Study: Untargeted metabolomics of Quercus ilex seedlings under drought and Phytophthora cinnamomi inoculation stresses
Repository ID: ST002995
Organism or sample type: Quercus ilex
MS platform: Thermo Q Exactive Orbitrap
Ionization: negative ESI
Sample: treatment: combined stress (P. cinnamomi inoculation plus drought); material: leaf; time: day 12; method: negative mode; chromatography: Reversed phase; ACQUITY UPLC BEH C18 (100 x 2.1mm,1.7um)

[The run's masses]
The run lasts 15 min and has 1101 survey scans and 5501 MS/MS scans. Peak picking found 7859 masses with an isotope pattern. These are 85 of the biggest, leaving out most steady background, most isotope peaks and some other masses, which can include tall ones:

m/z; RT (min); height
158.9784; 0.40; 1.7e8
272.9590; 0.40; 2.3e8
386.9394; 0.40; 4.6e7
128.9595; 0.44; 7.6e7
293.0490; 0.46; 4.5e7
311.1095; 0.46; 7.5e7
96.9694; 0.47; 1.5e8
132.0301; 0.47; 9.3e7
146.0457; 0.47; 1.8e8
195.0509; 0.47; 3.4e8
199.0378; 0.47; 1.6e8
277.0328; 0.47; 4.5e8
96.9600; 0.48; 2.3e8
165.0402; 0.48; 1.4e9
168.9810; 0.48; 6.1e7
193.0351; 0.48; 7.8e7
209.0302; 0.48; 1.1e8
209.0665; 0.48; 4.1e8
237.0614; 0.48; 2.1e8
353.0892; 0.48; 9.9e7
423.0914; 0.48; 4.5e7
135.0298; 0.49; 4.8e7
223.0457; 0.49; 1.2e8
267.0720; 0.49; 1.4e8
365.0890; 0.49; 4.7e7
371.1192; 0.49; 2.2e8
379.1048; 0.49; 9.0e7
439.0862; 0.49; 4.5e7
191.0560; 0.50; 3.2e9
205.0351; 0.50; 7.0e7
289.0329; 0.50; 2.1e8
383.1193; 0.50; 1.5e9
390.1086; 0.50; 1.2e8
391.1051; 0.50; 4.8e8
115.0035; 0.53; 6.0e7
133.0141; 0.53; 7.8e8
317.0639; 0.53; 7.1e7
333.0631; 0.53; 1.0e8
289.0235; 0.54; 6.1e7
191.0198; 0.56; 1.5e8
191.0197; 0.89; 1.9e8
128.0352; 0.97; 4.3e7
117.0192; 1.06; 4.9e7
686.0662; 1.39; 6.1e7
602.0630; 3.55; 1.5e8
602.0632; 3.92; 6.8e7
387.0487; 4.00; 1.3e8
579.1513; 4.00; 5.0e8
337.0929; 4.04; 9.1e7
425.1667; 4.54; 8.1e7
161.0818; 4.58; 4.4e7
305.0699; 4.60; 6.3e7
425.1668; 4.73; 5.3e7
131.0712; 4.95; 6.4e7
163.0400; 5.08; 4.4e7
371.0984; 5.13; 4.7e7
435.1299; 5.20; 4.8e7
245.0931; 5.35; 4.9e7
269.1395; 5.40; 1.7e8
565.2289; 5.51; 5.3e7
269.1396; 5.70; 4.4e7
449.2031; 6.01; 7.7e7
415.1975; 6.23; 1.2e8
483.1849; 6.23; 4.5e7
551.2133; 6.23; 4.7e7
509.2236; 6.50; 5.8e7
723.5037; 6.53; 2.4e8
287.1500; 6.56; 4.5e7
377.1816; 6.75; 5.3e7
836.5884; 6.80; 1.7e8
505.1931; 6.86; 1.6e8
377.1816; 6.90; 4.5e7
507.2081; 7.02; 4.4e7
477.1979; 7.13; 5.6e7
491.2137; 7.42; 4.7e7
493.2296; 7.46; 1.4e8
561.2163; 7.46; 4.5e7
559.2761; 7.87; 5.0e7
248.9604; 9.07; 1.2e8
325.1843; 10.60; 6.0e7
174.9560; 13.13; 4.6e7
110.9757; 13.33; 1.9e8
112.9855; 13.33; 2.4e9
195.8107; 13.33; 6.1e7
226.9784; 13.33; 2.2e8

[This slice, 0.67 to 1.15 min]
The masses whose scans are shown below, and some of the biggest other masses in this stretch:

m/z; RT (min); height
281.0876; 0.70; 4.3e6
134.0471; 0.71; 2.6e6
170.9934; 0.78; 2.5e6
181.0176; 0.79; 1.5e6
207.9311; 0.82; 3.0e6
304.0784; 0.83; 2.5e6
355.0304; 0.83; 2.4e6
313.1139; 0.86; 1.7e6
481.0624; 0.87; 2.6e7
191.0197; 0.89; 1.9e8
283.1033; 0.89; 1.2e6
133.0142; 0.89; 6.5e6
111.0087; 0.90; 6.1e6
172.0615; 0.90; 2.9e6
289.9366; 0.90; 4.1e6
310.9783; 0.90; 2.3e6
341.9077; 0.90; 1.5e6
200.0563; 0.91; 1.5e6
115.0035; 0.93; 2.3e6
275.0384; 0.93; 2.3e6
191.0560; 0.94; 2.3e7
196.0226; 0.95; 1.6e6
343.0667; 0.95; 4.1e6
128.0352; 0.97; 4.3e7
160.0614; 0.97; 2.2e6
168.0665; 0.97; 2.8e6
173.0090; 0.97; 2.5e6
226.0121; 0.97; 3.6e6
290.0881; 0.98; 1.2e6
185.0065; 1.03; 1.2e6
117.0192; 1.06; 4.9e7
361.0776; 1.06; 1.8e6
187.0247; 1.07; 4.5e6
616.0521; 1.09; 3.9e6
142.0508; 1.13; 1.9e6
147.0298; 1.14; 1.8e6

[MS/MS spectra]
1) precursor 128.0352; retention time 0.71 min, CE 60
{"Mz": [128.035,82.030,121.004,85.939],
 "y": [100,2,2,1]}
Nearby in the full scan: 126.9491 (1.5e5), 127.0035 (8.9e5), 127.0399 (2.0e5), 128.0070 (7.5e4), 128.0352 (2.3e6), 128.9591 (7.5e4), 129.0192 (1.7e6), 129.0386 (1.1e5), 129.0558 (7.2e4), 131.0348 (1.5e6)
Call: Precursor loses CH2O2 to 82.030. Composition C5H6NO3-; not identified further.

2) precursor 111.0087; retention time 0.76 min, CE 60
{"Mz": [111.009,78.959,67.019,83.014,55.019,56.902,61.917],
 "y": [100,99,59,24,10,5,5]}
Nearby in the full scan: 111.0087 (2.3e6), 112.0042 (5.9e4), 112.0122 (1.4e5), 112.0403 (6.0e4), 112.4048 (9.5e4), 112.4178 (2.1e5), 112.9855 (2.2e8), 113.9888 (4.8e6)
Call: Precursor loses CO to 83.014, CO2 to 67.019. Ion C5H3O3-, likely [M-H]- of C5H4O3; structure open.

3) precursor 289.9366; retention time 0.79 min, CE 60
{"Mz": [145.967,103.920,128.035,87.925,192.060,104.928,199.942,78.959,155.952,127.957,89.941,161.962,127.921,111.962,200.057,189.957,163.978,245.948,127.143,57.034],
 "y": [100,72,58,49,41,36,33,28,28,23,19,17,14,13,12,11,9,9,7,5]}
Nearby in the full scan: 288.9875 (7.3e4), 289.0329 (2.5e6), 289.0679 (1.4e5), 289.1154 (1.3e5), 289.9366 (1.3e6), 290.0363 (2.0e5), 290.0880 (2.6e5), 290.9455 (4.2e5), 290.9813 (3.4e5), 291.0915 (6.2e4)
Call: Likely inorganic or metal-containing ion.

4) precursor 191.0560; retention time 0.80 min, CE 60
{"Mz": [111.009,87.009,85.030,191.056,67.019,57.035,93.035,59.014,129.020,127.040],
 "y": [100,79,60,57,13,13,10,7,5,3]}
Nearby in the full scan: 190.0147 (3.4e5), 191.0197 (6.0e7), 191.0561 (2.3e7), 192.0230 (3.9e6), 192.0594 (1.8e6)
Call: Composition C7H11O6-; not identified further. Possibly formed in the source.

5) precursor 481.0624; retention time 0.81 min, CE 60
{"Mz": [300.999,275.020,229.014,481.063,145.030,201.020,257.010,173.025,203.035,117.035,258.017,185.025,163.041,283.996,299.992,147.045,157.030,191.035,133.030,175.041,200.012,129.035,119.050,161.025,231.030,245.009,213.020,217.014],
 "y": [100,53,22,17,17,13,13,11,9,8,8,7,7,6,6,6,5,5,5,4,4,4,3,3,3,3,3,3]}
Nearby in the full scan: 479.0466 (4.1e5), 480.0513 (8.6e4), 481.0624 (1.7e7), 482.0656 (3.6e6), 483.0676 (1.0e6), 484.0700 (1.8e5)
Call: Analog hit: Corilagin | O=C(OC1OC2COC(=O)c3cc(O)c(O)c(O)c3-c3c(cc(O)c(O)c3O)C(=O)OC(C2O)C1O)c1cc(O)c(O)c(O)c1 | [M-H]- | delta -152.0110 | -C7H4O4. Formula C20H18O14, [M-H]-. Suggests a galloyl group removed. The link is tentative.

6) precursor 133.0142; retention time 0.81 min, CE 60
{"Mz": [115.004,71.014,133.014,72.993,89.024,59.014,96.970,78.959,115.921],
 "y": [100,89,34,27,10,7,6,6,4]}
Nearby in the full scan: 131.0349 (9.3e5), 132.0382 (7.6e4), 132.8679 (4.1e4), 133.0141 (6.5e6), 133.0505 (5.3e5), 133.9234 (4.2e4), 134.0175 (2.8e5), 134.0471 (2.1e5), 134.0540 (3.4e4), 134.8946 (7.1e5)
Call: Composition C4H5O5-; not identified further.

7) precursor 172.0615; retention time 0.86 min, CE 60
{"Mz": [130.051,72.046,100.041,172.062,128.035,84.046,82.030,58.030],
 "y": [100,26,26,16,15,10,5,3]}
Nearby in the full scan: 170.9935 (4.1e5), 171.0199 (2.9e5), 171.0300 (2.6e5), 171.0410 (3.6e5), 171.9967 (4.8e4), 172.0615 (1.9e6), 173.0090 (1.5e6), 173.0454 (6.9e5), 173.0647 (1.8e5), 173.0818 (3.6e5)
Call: Ion C7H10NO4-, likely [M-H]- of C7H11NO4; structure open.
Chance of each structure for C7H11NO4 [M-H]-:
  Oxaceprol, CC(=O)N1CC(O)CC1C(=O)O 0.34
  none of these 0.66

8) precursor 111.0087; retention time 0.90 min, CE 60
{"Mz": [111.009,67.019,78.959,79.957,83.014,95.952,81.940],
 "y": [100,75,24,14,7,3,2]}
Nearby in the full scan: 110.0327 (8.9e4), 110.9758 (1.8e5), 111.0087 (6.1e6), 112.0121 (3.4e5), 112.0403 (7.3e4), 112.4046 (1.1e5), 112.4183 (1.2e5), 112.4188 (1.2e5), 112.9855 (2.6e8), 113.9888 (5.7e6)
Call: Ion C5H3O3-, likely [M-H]- of C5H4O3; structure open.
Chance of each structure for C5H4O3 [M-H]-:
  O=C1C=CC(=CO)O1 (in silico) 0.14
  3-hydroxy-2H-pyran-2-one, O=c1occcc1O 0.08
  Citraconic anhydride, CC1=CC(=O)OC1=O 0.05
  none of these 0.73

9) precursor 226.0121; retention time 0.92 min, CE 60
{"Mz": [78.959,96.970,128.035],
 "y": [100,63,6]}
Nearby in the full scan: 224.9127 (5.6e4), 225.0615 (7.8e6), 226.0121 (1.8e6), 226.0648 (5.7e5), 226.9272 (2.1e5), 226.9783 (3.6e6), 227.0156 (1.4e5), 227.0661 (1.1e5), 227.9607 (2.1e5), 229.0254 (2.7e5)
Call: Ion C5H9NO7P-, likely [M-H]- of C5H10NO7P; structure open.
Chance of each structure for C5H10NO7P [M-H]-:
  gamma-Glutamyl phosphate, NC(CCC(=O)OP(=O)(O)O)C(=O)O 0.29
  none of these 0.71

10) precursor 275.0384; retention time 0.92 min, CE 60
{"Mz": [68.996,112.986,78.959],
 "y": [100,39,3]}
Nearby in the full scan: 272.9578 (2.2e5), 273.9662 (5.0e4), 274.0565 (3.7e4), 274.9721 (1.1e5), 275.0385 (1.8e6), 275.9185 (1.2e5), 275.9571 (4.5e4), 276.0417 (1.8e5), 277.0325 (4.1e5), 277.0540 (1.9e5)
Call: Composition C8H12NaO9-; not identified further. This ion alone may not settle the call.

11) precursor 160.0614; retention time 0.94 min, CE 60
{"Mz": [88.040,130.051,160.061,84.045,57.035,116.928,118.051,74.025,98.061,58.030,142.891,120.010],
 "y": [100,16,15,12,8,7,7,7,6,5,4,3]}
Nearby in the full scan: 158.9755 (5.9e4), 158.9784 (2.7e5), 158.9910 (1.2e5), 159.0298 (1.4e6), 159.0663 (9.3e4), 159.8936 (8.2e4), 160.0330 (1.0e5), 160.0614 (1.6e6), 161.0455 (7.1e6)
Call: Ion C6H10NO4-, likely [M-H]- of C6H11NO4; structure open.
Chance of each structure for C6H11NO4 [M-H]-:
  2-acetamido-3-hydroxy-2-methylpropanoic acid, CC(=O)NC(C)(CO)C(=O)O 0.25
  2-[acetyl(methyl)amino]-3-hydroxypropanoic acid, CC(=O)N(C)C(CO)C(=O)O 0.05
  none of these 0.70

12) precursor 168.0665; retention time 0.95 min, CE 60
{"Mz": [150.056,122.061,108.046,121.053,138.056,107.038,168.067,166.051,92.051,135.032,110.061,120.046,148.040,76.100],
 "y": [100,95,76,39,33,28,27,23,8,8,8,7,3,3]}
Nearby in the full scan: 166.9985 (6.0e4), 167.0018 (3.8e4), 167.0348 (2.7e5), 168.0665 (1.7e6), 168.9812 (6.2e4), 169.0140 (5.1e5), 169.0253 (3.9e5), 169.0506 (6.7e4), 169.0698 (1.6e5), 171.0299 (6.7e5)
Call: [M-H]- of pyridoxine (C8H11NO3); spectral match. Oc1c(C)ncc(CO)c1CO

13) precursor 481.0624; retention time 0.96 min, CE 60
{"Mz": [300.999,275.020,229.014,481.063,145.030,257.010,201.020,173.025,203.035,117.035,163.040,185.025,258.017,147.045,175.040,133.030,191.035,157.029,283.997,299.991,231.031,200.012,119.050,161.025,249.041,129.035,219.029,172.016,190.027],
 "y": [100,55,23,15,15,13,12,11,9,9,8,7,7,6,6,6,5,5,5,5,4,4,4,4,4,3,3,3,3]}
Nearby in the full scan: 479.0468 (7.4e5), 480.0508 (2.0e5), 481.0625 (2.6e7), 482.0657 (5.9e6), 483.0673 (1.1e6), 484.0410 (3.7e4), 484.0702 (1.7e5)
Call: Ion C20H17O14-, likely [M-H]- of C20H18O14; structure open. Likely class: Tannins.

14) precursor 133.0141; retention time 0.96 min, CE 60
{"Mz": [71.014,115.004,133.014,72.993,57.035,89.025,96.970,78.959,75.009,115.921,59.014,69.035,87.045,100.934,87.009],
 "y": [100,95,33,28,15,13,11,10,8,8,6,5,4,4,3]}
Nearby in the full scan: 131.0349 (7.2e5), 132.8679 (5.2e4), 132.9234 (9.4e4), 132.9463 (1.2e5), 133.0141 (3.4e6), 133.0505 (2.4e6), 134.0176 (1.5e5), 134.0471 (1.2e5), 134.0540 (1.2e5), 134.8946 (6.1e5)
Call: Composition C4H5O5-; not identified further.

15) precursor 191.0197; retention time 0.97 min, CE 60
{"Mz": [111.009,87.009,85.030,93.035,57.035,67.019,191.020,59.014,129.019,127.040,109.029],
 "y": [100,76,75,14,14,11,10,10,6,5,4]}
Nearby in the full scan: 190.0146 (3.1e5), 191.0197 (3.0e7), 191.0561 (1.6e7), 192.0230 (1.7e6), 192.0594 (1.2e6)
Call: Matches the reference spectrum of Citric acid. Formula C6H8O7, ion [M-H]-, structure O=C(O)CC(O)(CC(=O)O)C(=O)O.

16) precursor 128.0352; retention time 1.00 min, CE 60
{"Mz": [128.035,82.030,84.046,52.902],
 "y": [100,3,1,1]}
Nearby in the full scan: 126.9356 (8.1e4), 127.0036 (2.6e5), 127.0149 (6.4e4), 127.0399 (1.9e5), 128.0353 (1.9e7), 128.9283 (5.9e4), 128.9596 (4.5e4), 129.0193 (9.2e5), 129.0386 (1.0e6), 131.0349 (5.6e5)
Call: Composition C5H6NO3-; not identified further.

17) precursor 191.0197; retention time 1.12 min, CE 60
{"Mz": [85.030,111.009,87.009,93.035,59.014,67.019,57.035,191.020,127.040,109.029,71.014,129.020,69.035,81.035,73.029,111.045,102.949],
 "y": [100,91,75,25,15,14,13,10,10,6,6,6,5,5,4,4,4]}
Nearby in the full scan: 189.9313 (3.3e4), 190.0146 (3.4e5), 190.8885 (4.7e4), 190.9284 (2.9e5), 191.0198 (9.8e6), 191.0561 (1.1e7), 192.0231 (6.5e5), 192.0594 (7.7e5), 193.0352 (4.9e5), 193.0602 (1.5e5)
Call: [M-H]- of Citric acid (C6H8O7); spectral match. O=C(O)CC(O)(CC(=O)O)C(=O)O

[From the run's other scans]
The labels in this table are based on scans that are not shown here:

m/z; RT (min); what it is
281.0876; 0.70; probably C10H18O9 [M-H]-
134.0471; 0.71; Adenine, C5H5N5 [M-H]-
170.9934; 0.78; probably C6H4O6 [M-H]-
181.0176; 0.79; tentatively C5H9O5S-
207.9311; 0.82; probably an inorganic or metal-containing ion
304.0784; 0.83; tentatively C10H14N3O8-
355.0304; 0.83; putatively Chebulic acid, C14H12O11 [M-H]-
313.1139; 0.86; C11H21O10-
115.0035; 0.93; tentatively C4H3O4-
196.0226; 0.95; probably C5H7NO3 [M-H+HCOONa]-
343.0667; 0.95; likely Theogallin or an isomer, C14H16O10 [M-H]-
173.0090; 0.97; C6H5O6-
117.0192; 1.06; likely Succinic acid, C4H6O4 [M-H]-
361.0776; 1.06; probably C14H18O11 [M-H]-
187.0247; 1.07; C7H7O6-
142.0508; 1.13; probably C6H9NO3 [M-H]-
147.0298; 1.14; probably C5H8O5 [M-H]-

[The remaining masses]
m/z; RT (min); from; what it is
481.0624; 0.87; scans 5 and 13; probably C20H18O14 [M-H]-
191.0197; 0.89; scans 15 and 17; putatively Citric acid, C6H8O7 [M-H]-
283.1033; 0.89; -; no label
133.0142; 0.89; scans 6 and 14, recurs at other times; C4H5O5- (perhaps background, or a peak's tail)
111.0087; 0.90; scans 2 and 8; probably C5H4O3 [M-H]-
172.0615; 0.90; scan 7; probably C7H11NO4 [M-H]-
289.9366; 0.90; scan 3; probably an inorganic or metal-containing ion
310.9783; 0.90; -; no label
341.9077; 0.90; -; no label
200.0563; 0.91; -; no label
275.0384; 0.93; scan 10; probably C8H12NaO9-
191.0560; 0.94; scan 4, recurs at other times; C7H11O6- (perhaps background, or a peak's tail)
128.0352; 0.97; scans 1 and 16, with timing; probably [M-H]- of the molecule that gives 196.0226 (C5H7NO3)
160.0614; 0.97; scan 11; probably C6H11NO4 [M-H]-
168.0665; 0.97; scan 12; putatively pyridoxine, C8H11NO3 [M-H]-
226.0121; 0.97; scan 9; probably C5H10NO7P [M-H]-
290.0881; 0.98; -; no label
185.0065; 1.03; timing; probably [M-H+HCOONa]- of the molecule that gives 117.0192 (likely Succinic acid)
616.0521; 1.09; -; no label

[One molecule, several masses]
- At 0.95 min, 2 masses probably come from one molecule, C5H7NO3: 196.0226 [M-H+HCOONa]- and 128.0352 [M-H]-.
- At 1.06 min, 2 masses probably come from one molecule, likely Succinic acid (C4H6O4): 117.0192 [M-H]- and 185.0065 [M-H+HCOONa]-.